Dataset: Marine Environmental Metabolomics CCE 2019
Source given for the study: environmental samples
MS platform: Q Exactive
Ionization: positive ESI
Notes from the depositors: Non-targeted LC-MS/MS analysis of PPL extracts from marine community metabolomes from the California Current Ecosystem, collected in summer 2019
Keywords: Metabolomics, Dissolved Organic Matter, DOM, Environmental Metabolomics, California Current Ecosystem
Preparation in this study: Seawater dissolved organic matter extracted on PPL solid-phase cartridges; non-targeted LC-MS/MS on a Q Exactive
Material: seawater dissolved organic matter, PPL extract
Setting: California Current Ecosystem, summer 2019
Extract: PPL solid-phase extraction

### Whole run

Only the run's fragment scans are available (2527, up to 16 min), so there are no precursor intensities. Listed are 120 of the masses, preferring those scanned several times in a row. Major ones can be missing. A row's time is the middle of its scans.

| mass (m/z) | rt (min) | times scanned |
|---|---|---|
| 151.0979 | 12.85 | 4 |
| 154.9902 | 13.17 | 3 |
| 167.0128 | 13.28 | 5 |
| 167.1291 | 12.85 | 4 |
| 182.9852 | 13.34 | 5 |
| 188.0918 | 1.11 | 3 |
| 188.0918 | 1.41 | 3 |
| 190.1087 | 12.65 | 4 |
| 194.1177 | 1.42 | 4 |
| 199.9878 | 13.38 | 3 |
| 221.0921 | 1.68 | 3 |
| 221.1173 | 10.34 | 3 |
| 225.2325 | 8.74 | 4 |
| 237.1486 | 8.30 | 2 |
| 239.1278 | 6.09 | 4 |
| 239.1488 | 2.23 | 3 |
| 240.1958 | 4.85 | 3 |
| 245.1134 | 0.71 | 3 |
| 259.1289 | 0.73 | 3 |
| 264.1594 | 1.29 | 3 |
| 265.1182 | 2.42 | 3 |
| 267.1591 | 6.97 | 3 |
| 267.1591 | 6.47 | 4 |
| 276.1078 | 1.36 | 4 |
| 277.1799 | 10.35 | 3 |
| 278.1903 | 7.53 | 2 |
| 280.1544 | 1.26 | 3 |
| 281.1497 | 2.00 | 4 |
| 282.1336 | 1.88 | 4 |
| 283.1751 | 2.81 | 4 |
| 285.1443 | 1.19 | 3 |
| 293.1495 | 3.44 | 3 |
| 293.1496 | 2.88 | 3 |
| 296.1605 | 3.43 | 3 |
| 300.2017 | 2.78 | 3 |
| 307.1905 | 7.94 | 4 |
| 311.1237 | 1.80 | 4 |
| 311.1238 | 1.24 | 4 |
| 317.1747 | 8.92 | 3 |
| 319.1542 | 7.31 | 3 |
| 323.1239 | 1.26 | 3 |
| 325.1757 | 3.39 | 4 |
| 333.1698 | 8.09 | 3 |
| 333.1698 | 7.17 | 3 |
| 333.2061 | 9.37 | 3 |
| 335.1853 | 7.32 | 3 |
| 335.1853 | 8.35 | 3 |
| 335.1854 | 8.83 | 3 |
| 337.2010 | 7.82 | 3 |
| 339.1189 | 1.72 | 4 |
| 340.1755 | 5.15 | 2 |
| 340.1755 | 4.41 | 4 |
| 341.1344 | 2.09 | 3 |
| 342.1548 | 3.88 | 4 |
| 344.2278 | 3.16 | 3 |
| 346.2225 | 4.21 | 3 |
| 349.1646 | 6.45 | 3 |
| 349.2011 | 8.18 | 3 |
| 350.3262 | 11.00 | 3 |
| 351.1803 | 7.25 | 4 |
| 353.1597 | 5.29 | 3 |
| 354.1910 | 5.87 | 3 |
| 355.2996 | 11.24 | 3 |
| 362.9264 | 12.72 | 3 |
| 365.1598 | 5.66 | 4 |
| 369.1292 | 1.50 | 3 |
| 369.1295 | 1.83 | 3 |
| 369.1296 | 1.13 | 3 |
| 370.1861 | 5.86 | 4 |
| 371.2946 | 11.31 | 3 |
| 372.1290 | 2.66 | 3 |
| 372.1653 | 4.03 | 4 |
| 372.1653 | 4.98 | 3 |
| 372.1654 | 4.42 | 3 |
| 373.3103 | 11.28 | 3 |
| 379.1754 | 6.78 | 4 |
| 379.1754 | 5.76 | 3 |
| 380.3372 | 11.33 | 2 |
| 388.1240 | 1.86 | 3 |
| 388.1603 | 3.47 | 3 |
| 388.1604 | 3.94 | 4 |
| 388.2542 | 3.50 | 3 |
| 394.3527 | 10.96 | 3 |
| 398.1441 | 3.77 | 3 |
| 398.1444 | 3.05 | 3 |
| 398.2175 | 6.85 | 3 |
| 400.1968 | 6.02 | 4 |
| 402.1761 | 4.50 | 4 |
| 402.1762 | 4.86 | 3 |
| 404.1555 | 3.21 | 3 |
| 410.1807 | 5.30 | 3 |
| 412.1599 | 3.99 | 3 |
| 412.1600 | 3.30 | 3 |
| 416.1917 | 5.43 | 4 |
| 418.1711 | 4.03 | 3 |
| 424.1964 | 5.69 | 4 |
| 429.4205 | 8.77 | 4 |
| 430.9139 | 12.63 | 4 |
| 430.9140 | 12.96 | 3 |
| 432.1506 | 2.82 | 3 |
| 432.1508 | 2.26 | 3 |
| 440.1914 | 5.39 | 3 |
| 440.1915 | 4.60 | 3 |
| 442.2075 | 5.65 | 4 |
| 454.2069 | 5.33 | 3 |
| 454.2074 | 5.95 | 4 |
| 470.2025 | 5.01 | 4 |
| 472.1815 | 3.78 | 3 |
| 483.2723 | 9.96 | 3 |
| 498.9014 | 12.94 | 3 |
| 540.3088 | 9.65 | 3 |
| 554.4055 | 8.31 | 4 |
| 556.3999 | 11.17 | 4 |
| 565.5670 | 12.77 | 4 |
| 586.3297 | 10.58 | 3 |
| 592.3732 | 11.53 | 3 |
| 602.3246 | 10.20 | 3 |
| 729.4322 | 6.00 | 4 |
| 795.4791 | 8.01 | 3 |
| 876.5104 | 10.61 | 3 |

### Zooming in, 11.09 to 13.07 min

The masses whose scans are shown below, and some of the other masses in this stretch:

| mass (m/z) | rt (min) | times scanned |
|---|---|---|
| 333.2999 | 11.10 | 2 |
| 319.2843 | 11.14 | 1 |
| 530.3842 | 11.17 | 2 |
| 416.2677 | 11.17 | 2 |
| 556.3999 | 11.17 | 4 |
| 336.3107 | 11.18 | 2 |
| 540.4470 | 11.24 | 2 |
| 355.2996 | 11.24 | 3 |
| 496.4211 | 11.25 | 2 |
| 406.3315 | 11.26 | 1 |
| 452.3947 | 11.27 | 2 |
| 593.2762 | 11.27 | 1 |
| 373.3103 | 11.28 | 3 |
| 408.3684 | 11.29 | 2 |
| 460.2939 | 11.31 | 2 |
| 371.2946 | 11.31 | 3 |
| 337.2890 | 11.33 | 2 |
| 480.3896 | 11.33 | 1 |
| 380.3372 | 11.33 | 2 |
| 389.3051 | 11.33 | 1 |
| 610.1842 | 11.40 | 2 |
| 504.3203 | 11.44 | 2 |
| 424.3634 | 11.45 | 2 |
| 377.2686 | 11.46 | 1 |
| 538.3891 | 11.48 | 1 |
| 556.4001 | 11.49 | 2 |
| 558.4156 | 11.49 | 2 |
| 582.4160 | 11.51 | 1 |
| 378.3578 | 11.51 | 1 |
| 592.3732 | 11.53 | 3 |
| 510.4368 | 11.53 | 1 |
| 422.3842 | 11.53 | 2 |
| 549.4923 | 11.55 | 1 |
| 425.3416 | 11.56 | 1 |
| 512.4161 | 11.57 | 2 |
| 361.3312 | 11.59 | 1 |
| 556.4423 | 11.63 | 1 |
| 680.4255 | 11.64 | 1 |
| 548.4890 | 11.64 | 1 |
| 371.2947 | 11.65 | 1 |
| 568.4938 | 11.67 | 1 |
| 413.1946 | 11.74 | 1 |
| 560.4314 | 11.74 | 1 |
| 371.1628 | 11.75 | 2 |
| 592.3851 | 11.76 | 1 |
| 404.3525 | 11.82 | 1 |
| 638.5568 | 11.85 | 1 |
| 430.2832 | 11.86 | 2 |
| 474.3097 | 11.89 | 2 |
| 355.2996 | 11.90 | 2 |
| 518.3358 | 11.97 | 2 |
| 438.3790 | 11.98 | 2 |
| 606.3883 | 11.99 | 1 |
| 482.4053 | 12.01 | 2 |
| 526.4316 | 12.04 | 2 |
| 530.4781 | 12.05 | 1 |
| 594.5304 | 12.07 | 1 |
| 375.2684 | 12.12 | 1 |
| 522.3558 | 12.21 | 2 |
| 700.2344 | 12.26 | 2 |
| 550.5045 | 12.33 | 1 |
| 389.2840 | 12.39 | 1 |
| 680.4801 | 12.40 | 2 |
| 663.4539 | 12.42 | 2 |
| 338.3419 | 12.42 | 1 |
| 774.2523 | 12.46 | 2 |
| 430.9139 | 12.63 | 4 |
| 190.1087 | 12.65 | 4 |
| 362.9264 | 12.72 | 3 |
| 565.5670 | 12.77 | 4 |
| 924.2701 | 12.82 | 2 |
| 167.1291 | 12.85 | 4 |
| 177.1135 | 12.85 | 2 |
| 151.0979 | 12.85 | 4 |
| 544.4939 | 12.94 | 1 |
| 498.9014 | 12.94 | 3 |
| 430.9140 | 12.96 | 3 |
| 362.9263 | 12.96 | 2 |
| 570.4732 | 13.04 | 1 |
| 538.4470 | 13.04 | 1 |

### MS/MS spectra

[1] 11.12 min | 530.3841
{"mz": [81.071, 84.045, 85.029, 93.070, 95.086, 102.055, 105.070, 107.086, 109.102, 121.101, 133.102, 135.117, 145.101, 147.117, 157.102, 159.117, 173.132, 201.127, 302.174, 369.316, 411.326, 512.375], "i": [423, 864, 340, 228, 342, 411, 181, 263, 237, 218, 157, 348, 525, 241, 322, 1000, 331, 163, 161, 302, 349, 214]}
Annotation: Composition C32H52NO5+; not identified further.
Annotated peaks:
512.375 C32H50NO4+ (H2O lost)
411.326 C28H43O2+
369.316 C26H41O+
201.127 C14H17O+
173.132 C13H17+
159.117 C12H15+
157.102 C12H13+
147.117 C11H15+
135.117 C10H15+
109.102 C8H13+
107.086 C8H11+
105.070 C8H9+
102.055 C4H8NO2+
95.086 C7H11+
93.070 C7H9+
85.029 C4H5O2+
84.045 C4H6NO+
81.071 C6H9+

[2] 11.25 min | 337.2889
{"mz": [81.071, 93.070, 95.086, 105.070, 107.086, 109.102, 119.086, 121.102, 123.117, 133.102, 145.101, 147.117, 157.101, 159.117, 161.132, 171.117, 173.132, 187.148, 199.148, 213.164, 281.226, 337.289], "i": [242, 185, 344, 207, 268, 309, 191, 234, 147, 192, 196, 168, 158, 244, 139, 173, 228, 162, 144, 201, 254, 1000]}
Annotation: Ion formula probably C25H37+.
Annotated peaks:
337.289 precursor
281.226 C21H29+ (C4H8 lost)
213.164 C16H21+
199.148 C15H19+
187.148 C14H19+
173.132 C13H17+
171.117 C13H15+
161.132 C12H17+
159.117 C12H15+
157.101 C12H13+
147.117 C11H15+
123.117 C9H15+
119.086 C9H11+
109.102 C8H13+
107.086 C8H11+
105.070 C8H9+
95.086 C7H11+
93.070 C7H9+
81.071 C6H9+

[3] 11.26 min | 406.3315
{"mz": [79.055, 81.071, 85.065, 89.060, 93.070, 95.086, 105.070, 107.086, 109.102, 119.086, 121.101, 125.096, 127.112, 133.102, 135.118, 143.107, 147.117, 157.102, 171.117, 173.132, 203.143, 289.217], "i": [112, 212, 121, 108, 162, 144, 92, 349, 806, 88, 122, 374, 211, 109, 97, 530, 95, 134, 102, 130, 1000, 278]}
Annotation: Ion C25H44NO3+, likely [M+NH4]+ of C25H40O3; structure open.
Annotated peaks:
289.217 C19H29O2+
203.143 C14H19O+
173.132 C13H17+
171.117 C13H15+
157.102 C12H13+
147.117 C11H15+
143.107 C8H15O2+
135.118 C10H15+
127.112 C8H15O+
125.096 C8H13O+
119.086 C9H11+
109.102 C8H13+
107.086 C8H11+
105.070 C8H9+
95.086 C7H11+
93.070 C7H9+
85.065 C5H9O+
81.071 C6H9+
79.055 C6H7+

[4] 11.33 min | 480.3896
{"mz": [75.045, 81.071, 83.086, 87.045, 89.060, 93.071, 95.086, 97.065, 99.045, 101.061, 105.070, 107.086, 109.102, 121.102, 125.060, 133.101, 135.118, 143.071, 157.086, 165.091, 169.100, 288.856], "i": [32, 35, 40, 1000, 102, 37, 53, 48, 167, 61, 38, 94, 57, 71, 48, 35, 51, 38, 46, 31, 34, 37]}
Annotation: Ion formula probably C25H54NO7+. Another ion of the same compound would help confirm this.
Annotated peaks:
157.086 C8H13O3+
135.118 C10H15+
125.060 C7H9O2+
109.102 C8H13+
107.086 C8H11+
101.061 C5H9O2+
99.045 C5H7O2+
97.065 C6H9O+
95.086 C7H11+
87.045 C4H7O2+
83.086 C6H11+

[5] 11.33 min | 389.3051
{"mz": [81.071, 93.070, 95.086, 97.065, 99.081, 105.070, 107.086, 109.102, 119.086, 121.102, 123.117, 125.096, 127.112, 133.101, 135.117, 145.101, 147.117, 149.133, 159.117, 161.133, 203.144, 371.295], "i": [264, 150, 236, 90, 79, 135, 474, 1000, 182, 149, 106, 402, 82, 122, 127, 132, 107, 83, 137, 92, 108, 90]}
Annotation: Appears at about the same time as scan 3, and together they fit one molecule, C25H40O3, as [M+NH4]+ there and [M+H]+ here. The ion is then C25H41O3+.
Annotated peaks:
203.144 C14H19O+
161.133 C12H17+
159.117 C12H15+
149.133 C11H17+
147.117 C11H15+
135.117 C10H15+
127.112 C8H15O+
125.096 C8H13O+
123.117 C9H15+
119.086 C9H11+
109.102 C8H13+
107.086 C8H11+
105.070 C8H9+
95.086 C7H11+
93.070 C7H9+
81.071 C6H9+

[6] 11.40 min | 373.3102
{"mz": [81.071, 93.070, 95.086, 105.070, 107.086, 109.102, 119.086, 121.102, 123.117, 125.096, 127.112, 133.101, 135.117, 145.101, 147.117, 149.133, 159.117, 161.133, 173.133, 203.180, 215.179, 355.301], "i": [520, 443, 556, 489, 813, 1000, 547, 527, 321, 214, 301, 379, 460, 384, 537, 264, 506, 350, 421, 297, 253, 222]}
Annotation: Composition C25H41O2+; not identified further.
Annotated peaks:
355.301 C25H39O+ (H2O lost)
215.179 C16H23+
203.180 C15H23+
173.133 C13H17+
161.133 C12H17+
159.117 C12H15+
149.133 C11H17+
147.117 C11H15+
135.117 C10H15+
127.112 C8H15O+
125.096 C8H13O+
123.117 C9H15+
119.086 C9H11+
109.102 C8H13+
107.086 C8H11+
105.070 C8H9+
95.086 C7H11+
93.070 C7H9+
81.071 C6H9+

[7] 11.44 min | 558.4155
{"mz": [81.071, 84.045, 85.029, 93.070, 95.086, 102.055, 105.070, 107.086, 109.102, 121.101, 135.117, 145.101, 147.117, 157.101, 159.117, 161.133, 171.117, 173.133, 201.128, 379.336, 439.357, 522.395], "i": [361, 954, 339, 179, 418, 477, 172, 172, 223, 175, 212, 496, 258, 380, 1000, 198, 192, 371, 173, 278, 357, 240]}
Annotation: Composition C34H56NO5+; not identified further.
Annotated peaks:
522.395 C34H52NO3+ (2 H2O lost)
439.357 C30H47O2+
379.336 C28H43+
201.128 C14H17O+
173.133 C13H17+
171.117 C13H15+
161.133 C12H17+
159.117 C12H15+
157.101 C12H13+
147.117 C11H15+
135.117 C10H15+
109.102 C8H13+
107.086 C8H11+
105.070 C8H9+
102.055 C4H8NO2+
95.086 C7H11+
93.070 C7H9+
85.029 C4H5O2+
84.045 C4H6NO+
81.071 C6H9+

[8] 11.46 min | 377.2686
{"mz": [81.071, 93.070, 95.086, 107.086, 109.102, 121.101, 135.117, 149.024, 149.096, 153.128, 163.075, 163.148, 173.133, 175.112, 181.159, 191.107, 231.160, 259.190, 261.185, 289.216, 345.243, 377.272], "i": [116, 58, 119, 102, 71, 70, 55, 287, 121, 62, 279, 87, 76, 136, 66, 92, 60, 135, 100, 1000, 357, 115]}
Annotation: Composition C23H37O4+; not identified further.
Annotated peaks:
377.272 precursor
345.243 C22H33O3+ (CH4O lost)
289.216 C19H29O2+ (C4H8O2 lost)
261.185 C17H25O2+
259.190 C14H27O4+
231.160 C12H23O4+
191.107 C12H15O2+
181.159 C12H21O+
175.112 C12H15O+
173.133 C13H17+
163.148 C12H19+
163.075 C10H11O2+
153.128 C10H17O+
149.096 C10H13O+
149.024 C8H5O3+
135.117 C10H15+
109.102 C8H13+
107.086 C8H11+
95.086 C7H11+
93.070 C7H9+
81.071 C6H9+

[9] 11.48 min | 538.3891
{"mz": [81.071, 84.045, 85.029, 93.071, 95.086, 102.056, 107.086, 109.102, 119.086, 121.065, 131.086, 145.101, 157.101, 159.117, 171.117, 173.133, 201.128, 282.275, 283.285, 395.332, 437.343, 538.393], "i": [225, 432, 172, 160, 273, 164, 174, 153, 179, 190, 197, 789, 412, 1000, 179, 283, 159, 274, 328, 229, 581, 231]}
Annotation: Ion formula probably C34H52NO4+.
Annotated peaks:
538.393 precursor
437.343 C30H45O2+
395.332 C28H43O+
201.128 C14H17O+
173.133 C13H17+
171.117 C13H15+
159.117 C12H15+
157.101 C12H13+
131.086 C10H11+
121.065 C8H9O+
119.086 C9H11+
109.102 C8H13+
107.086 C8H11+
102.056 C4H8NO2+
95.086 C7H11+
93.071 C7H9+
85.029 C4H5O2+
84.045 C4H6NO+
81.071 C6H9+

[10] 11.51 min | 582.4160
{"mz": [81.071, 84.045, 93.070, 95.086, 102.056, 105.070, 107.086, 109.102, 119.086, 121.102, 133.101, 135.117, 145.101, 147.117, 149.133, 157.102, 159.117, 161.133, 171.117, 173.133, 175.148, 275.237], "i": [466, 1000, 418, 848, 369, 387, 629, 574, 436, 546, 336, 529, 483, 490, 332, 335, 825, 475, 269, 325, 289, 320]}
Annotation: Composition C36H56NO5+; not identified further.
Annotated peaks:
275.237 C19H31O+
175.148 C13H19+
173.133 C13H17+
171.117 C13H15+
161.133 C12H17+
159.117 C12H15+
157.102 C12H13+
149.133 C11H17+
147.117 C11H15+
135.117 C10H15+
119.086 C9H11+
109.102 C8H13+
107.086 C8H11+
105.070 C8H9+
102.056 C4H8NO2+
95.086 C7H11+
93.070 C7H9+
84.045 C4H6NO+
81.071 C6H9+

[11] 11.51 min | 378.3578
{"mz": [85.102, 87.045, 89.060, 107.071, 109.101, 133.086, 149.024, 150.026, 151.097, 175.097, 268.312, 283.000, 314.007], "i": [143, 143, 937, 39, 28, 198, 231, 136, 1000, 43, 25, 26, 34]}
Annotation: [M+NH4]+ of C21H44O4; a weak lead is 2-[2-(2-pentadecoxyethoxy)ethoxy]ethanol, CCCCCCCCCCCCCCCOCCOCCOCCO or something close to it. Likely class: Organooxygen compounds.
Annotated peaks:
151.097 C6H15O4+
87.045 C4H7O2+
85.102 C6H13+

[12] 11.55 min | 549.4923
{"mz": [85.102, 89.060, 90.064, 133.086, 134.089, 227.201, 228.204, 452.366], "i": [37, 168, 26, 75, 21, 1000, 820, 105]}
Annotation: By mass alone: 89.060 C4H9O2+. Often a marker: 89.060 (polyethylene glycol unit); isomers are possible. Formula: undetermined. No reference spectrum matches.

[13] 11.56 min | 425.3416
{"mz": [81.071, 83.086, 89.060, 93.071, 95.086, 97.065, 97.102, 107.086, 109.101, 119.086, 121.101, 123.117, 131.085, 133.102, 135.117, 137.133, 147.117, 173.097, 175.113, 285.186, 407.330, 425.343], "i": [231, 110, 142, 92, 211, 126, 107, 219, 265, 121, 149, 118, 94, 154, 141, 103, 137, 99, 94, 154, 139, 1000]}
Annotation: Composition C29H45O2+; not identified further. Likely class: Steroids and steroid derivatives.
Annotated peaks:
425.343 precursor
285.186 C19H25O2+
175.113 C12H15O+
173.097 C12H13O+
147.117 C11H15+
137.133 C10H17+
135.117 C10H15+
131.085 C10H11+
123.117 C9H15+
119.086 C9H11+
109.101 C8H13+
107.086 C8H11+
97.102 C7H13+
97.065 C6H9O+
95.086 C7H11+
93.071 C7H9+
83.086 C6H11+
81.071 C6H9+

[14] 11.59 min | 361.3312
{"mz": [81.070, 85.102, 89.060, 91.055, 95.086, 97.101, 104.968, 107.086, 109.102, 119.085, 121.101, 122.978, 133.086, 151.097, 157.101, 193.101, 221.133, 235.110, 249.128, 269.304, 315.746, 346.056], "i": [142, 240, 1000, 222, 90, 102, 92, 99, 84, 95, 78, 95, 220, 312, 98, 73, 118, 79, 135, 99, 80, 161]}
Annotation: Comes out with scan 11, and the two masses fit one molecule, C21H44O4, as [M+NH4]+ there and [M+H]+ here. So this ion is probably C21H45O4+.
Structure candidates for C21H44O4 [M+H]+, most likely first:
0.47 2-[2-(2-pentadecoxyethoxy)ethoxy]ethanol, CCCCCCCCCCCCCCCOCCOCCOCCO
0.53 something else
Annotated peaks:
151.097 C6H15O4+
119.085 C9H11+
109.102 C8H13+
107.086 C8H11+
97.101 C7H13+
95.086 C7H11+
91.055 C7H7+
85.102 C6H13+
81.070 C6H9+

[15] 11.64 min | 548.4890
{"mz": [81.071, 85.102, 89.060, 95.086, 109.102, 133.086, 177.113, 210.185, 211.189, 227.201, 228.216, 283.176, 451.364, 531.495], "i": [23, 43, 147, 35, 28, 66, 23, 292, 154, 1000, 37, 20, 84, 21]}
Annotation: Formula candidates: C31H66NO6+ 0.85. If right, neutral C31H62O6, [M+NH4]+. Assuming C31H66NO6+: fragment formulas: 227.201 C14H27O2+, 210.185 C13H24NO+, 85.102 C6H13+. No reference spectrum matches.

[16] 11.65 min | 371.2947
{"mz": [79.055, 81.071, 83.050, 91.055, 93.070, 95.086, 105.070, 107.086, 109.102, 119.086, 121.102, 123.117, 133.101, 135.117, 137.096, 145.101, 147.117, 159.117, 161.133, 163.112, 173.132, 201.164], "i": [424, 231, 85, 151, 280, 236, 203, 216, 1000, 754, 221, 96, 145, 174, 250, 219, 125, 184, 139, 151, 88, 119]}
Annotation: Composition C25H39O2+; not identified further.
Annotated peaks:
201.164 C15H21+
173.132 C13H17+
163.112 C11H15O+
161.133 C12H17+
159.117 C12H15+
147.117 C11H15+
137.096 C9H13O+
135.117 C10H15+
123.117 C9H15+
119.086 C9H11+
109.102 C8H13+
107.086 C8H11+
105.070 C8H9+
95.086 C7H11+
93.070 C7H9+
91.055 C7H7+
83.050 C5H7O+
81.071 C6H9+
79.055 C6H7+

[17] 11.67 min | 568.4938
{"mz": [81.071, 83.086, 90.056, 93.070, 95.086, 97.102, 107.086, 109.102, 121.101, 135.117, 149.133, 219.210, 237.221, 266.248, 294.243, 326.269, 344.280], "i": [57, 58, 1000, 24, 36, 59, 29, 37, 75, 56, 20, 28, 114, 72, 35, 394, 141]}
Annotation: Composition C34H66NO5+; not identified further. Likely class: Carboxylic acids and derivatives.
Annotated peaks:
344.280 C19H38NO4+
326.269 C19H36NO3+
266.248 C17H32NO+
237.221 C16H29O+
135.117 C10H15+
97.102 C7H13+
90.056 C3H8NO2+
83.086 C6H11+
81.071 C6H9+

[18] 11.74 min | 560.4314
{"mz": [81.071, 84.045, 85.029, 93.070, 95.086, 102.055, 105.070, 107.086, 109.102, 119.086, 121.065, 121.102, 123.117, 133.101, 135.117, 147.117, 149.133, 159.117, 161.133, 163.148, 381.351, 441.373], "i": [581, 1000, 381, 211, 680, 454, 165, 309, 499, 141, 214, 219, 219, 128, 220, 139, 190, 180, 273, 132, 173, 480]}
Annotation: Composition C34H58NO5+; not identified further.
Annotated peaks:
441.373 C30H49O2+
163.148 C12H19+
161.133 C12H17+
159.117 C12H15+
149.133 C11H17+
147.117 C11H15+
135.117 C10H15+
123.117 C9H15+
121.065 C8H9O+
119.086 C9H11+
109.102 C8H13+
107.086 C8H11+
105.070 C8H9+
102.055 C4H8NO2+
95.086 C7H11+
93.070 C7H9+
85.029 C4H5O2+
84.045 C4H6NO+
81.071 C6H9+

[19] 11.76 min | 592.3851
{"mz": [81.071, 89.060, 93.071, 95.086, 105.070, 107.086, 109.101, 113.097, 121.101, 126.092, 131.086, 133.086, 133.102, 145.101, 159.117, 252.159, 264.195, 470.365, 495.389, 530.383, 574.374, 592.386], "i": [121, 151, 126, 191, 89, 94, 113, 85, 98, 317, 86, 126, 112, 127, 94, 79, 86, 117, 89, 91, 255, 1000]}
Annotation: Ion formula probably C33H54NO8+.
Annotated peaks:
592.386 precursor
574.374 C33H52NO7+ (H2O lost)
470.365 C30H48NO3+
252.159 C14H22NO3+
159.117 C12H15+
131.086 C10H11+
126.092 C7H12NO+
113.097 C7H13O+
109.101 C8H13+
107.086 C8H11+
105.070 C8H9+
95.086 C7H11+
93.071 C7H9+
81.071 C6H9+

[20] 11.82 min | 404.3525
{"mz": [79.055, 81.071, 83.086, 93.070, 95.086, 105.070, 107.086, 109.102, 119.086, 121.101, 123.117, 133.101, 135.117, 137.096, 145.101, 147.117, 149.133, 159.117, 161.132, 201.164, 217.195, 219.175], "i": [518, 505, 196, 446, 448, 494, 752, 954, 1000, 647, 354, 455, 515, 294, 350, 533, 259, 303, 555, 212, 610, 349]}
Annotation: Composition C26H46NO2+; not identified further.
Annotated peaks:
219.175 C15H23O+
217.195 C16H25+
201.164 C15H21+
161.132 C12H17+
159.117 C12H15+
149.133 C11H17+
147.117 C11H15+
137.096 C9H13O+
135.117 C10H15+
123.117 C9H15+
119.086 C9H11+
109.102 C8H13+
107.086 C8H11+
105.070 C8H9+
95.086 C7H11+
93.070 C7H9+
83.086 C6H11+
81.071 C6H9+
79.055 C6H7+

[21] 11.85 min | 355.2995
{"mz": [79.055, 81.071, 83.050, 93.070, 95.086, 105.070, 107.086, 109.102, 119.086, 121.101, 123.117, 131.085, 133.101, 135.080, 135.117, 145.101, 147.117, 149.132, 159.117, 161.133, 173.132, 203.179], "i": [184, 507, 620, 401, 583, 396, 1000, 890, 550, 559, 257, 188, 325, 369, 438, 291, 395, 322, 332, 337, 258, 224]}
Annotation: Composition C25H39O+; not identified further.
Annotated peaks:
203.179 C15H23+
173.132 C13H17+
161.133 C12H17+
159.117 C12H15+
149.132 C11H17+
147.117 C11H15+
135.117 C10H15+
135.080 C9H11O+
131.085 C10H11+
123.117 C9H15+
119.086 C9H11+
109.102 C8H13+
107.086 C8H11+
105.070 C8H9+
95.086 C7H11+
93.070 C7H9+
83.050 C5H7O+
81.071 C6H9+
79.055 C6H7+

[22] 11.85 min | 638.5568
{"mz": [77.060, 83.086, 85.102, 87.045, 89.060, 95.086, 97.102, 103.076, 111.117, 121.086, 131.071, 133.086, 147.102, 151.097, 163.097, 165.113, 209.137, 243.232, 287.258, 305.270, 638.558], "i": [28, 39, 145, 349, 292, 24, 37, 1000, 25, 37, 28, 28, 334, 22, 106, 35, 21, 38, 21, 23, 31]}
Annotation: Ion C35H76NO8+, likely [M+NH4]+ of C35H72O8; structure open.
Structure candidates for C35H72O8 [M+NH4]+, most likely first:
0.07 CCCCCCCCCCCCCCCCCCCCOCCOCCOCCOCCOCCOCCOCCOC (in silico)
0.03 CCCCCCCCCCCOCCOCCOCCOCOCCOCCOCCOCCCCCCCCCCC (in silico)
0.90 something else
Annotated peaks:
638.558 precursor
163.097 C7H15O4+
147.102 C7H15O3+
103.076 C5H11O2+
87.045 C4H7O2+
85.102 C6H13+

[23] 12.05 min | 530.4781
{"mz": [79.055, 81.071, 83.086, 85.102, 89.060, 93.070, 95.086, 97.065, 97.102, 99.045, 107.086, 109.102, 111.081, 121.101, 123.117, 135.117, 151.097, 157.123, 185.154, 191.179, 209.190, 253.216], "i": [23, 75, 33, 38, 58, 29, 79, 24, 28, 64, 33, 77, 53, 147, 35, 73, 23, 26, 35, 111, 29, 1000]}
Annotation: Ion C31H64NO5+, likely [M+NH4]+ of C31H60O5; structure open.
Annotated peaks:
253.216 C16H29O2+
191.179 C14H23+
135.117 C10H15+
111.081 C7H11O+
109.102 C8H13+
99.045 C5H7O2+
95.086 C7H11+
81.071 C6H9+

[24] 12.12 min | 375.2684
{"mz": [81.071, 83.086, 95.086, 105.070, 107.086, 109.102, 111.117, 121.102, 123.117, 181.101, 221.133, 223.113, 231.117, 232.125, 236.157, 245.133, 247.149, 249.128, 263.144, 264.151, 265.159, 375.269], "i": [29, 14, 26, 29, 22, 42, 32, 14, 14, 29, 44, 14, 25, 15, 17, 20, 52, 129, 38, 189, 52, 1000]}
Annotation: Ion formula probably C27H35O+.
Annotated peaks:
375.269 precursor
265.159 C19H21O+
264.151 C19H20O+•
263.144 C19H19O+
249.128 C18H17O+
247.149 C19H19+
245.133 C19H17+
231.117 C18H15+
223.113 C16H15O+
221.133 C17H17+
181.101 C14H13+
123.117 C9H15+
111.117 C8H15+
109.102 C8H13+
107.086 C8H11+
105.070 C8H9+
95.086 C7H11+
83.086 C6H11+
81.071 C6H9+

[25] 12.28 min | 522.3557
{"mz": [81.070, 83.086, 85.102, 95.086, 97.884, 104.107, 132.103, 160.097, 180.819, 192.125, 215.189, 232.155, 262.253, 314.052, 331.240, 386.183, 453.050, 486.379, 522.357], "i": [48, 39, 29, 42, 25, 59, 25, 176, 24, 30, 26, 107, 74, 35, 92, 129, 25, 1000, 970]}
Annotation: Mass differences fit HCl to 486.379. By mass alone: 160.097 C7H14NO3+, 104.107 C5H14NO+. Formula: undetermined. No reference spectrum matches.

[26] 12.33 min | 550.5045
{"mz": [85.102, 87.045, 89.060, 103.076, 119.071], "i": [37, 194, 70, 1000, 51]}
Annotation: By mass alone: 119.071 C5H11O3+, 103.076 C5H11O2+, 89.060 C4H9O2+, 87.045 C4H7O2+. Formula: undetermined. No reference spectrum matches.

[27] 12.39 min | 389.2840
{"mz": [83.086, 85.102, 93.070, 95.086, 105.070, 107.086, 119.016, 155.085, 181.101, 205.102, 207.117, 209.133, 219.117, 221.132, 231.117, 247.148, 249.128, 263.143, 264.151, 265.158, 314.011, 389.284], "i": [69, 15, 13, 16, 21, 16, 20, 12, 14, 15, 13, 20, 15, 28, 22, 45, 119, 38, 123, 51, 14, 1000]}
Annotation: Ion C28H37O+, likely [M+H]+ of C28H36O; structure open.
Structure candidates, most likely first:
0.14 CC(C)C(C)C=CC(C)C1CC=C2C3=C(C=CC21C)C1(C)CCC(=O)C=C1C=C3 as [M+H]+ (in silico)
0.03 Colletosterol A, CC(C)C(C)C=CC(C)C1CC(=O)C2=C3C=CC4=CC(O)CCC4(C)C3(O)CCC21C as [M+H-2H2O]+
0.83 something else
Annotated peaks:
389.284 precursor
264.151 C19H20O+•
249.128 C18H17O+
247.148 C19H19+
231.117 C18H15+
221.132 C17H17+
219.117 C17H15+
209.133 C16H17+
207.117 C16H15+
205.102 C16H13+
181.101 C14H13+
155.085 C12H11+
107.086 C8H11+
105.070 C8H9+
95.086 C7H11+
93.070 C7H9+
85.102 C6H13+
83.086 C6H11+

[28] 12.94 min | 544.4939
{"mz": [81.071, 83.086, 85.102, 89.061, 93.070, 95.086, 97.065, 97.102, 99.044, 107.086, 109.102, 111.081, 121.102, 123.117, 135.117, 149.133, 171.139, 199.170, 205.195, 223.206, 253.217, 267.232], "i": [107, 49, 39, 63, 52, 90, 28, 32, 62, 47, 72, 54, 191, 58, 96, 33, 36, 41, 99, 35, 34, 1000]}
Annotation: Ion formula probably C32H66NO5+.
Annotated peaks:
267.232 C17H31O2+
205.195 C15H25+
199.170 C12H23O2+
135.117 C10H15+
123.117 C9H15+
111.081 C7H11O+
109.102 C8H13+
107.086 C8H11+
99.044 C5H7O2+
95.086 C7H11+
93.070 C7H9+
83.086 C6H11+
81.071 C6H9+

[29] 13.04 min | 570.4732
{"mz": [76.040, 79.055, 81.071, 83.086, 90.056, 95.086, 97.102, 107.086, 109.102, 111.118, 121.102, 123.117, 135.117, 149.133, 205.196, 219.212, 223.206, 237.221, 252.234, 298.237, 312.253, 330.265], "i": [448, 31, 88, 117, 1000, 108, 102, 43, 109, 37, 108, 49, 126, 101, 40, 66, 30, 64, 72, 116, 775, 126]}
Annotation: Composition C33H64NO6+; not identified further. Likely class: Carboxylic acids and derivatives.
Annotated peaks:
330.265 C18H36NO4+
312.253 C18H34NO3+
237.221 C16H29O+
219.212 C16H27+
149.133 C11H17+
135.117 C10H15+
123.117 C9H15+
109.102 C8H13+
107.086 C8H11+
97.102 C7H13+
95.086 C7H11+
90.056 C3H8NO2+
83.086 C6H11+
81.071 C6H9+
76.040 C2H6NO2+

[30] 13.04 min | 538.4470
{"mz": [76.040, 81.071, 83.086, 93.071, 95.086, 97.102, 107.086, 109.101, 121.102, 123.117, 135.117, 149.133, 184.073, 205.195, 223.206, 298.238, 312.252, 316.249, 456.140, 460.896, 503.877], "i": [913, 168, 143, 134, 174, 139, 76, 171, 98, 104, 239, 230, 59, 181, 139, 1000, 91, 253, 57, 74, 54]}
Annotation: Composition C32H60NO5+; not identified further. Likely class: Carboxylic acids and derivatives.
Annotated peaks:
316.249 C17H34NO4+
298.238 C17H32NO3+
223.206 C15H27O+
205.195 C15H25+
149.133 C11H17+
135.117 C10H15+
123.117 C9H15+
109.101 C8H13+
107.086 C8H11+
97.102 C7H13+
95.086 C7H11+
93.071 C7H9+
83.086 C6H11+
81.071 C6H9+
76.040 C2H6NO2+

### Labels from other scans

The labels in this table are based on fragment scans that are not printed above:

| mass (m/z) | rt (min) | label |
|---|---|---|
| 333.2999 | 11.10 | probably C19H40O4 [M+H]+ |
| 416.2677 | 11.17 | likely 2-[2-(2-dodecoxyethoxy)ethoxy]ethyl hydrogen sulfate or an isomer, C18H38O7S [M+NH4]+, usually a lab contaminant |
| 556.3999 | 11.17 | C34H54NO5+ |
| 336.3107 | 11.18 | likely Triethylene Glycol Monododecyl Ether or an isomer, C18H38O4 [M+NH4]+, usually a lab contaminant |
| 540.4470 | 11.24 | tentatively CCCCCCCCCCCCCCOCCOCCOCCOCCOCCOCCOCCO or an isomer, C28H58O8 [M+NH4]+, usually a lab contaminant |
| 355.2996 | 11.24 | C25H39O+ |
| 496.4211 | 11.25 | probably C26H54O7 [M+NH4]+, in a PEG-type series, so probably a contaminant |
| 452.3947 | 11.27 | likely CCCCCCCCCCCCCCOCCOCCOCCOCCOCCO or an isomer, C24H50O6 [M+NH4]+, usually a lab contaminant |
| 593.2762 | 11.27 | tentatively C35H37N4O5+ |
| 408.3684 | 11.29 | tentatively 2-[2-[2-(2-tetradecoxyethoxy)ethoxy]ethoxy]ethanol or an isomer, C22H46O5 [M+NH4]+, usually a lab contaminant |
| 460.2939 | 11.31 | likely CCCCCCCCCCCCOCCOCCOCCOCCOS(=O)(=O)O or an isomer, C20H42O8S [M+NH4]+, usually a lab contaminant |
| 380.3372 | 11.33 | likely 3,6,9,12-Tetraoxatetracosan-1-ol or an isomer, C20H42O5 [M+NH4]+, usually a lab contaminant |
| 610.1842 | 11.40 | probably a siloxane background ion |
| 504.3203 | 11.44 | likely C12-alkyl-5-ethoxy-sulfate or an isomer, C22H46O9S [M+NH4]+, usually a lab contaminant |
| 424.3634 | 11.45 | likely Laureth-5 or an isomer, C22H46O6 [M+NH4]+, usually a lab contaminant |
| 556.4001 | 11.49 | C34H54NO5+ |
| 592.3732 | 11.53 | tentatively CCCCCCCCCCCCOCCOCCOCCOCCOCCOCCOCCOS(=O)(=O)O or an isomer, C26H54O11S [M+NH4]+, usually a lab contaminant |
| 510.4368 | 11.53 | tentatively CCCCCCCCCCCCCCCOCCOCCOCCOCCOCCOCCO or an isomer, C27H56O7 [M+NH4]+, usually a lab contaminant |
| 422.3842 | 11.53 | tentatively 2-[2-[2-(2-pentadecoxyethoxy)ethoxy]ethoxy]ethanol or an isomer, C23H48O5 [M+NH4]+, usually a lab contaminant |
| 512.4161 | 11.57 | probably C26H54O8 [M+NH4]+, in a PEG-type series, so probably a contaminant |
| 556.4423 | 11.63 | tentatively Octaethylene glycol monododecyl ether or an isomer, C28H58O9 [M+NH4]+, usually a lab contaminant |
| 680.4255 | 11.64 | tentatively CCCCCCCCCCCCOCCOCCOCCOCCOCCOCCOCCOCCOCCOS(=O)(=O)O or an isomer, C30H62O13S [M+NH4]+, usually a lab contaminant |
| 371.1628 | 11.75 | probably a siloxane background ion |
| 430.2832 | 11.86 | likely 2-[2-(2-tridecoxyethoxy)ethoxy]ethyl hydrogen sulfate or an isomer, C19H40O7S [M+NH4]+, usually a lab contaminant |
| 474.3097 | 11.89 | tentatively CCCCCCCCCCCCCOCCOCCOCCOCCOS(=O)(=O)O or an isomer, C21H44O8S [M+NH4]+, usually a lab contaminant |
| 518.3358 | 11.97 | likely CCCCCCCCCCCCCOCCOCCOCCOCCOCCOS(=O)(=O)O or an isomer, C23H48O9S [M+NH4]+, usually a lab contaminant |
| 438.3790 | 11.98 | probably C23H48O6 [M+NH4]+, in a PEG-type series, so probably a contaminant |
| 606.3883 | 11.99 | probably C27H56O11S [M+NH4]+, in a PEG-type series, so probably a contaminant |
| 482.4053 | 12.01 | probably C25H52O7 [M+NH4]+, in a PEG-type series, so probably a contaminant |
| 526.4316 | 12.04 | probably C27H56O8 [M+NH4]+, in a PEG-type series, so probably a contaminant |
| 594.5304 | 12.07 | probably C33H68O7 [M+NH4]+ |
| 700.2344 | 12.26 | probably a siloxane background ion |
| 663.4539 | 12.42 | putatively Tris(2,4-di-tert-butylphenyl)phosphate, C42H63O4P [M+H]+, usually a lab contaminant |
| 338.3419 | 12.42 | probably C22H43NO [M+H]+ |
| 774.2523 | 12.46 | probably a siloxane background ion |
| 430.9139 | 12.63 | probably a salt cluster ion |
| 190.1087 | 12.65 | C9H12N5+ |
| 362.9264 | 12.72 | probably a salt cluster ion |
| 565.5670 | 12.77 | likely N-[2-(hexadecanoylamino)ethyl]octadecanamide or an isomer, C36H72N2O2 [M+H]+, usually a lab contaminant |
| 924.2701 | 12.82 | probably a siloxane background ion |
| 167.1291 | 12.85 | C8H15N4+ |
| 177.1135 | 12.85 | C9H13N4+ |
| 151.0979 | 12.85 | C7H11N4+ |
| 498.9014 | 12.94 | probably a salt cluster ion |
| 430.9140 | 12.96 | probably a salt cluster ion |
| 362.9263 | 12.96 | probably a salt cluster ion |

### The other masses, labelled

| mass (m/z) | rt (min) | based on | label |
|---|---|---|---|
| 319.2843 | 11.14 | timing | probably [M+H]+ of the molecule that gives 336.3107 (likely Triethylene Glycol Monododecyl Ether or an isomer), usually a lab contaminant |
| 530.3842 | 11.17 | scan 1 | C32H52NO5+ |
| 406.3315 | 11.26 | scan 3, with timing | probably [M+NH4]+ of the molecule that gives 389.3051 (C25H40O3) |
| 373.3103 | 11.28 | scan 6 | C25H41O2+ |
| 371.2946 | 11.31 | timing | probably [M+H-H2O]+ of the molecule that gives 389.3051 (C25H40O3) |
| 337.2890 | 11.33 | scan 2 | tentatively C25H37+ |
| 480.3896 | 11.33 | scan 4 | tentatively C25H54NO7+ |
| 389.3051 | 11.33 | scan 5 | probably C25H40O3 [M+H]+ |
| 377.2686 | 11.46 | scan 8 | C23H37O4+ |
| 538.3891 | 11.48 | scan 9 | tentatively C34H52NO4+ |
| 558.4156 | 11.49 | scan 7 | C34H56NO5+ |
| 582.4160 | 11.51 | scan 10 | C36H56NO5+ |
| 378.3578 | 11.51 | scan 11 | tentatively 2-[2-(2-pentadecoxyethoxy)ethoxy]ethanol or an isomer, C21H44O4 [M+NH4]+, usually a lab contaminant |
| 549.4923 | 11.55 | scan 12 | unknown |
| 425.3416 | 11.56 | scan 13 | C29H45O2+ |
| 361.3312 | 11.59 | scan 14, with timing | probably [M+H]+ of the molecule that gives 378.3578 (tentatively 2-[2-(2-pentadecoxyethoxy)ethoxy]ethanol or an isomer), usually a lab contaminant |
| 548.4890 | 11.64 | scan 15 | unknown |
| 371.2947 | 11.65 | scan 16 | C25H39O2+ |
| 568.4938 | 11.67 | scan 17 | C34H66NO5+ |
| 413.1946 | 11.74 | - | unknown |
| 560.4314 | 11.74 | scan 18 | C34H58NO5+ |
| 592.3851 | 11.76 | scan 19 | tentatively C33H54NO8+ |
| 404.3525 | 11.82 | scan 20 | C26H46NO2+ |
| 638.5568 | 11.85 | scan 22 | probably C35H72O8 [M+NH4]+ |
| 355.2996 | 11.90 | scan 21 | C25H39O+ |
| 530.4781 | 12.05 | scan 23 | probably C31H60O5 [M+NH4]+ |
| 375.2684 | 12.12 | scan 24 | tentatively C27H35O+ |
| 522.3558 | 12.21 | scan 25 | unknown |
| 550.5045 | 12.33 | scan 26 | unknown |
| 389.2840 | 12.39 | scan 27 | probably C28H36O [M+H]+ |
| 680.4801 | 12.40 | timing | probably [M+NH4]+ of the molecule that gives 663.4539 (putatively Tris(2,4-di-tert-butylphenyl)phosphate), usually a lab contaminant |
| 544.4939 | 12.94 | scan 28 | tentatively C32H66NO5+ |
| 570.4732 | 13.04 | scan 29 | C33H64NO6+ |
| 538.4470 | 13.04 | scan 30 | C32H60NO5+ |

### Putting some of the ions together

- At 11.18 min, 2 masses probably come from one molecule, likely Triethylene Glycol Monododecyl Ether or an isomer (C18H38O4), usually a lab contaminant: 336.3107 [M+NH4]+ and 319.2843 [M+H]+.
- At 11.33 min, 3 masses probably come from one molecule, C25H40O3: 389.3051 [M+H]+, 406.3315 [M+NH4]+ and 371.2946 [M+H-H2O]+.
- At 11.51 min, 2 masses probably come from one molecule, tentatively 2-[2-(2-pentadecoxyethoxy)ethoxy]ethanol or an isomer (C21H44O4), usually a lab contaminant: 378.3578 [M+NH4]+ and 361.3312 [M+H]+.
- At 12.42 min, 2 masses probably come from one molecule, putatively Tris(2,4-di-tert-butylphenyl)phosphate (C42H63O4P), usually a lab contaminant: 663.4539 [M+H]+ and 680.4801 [M+NH4]+.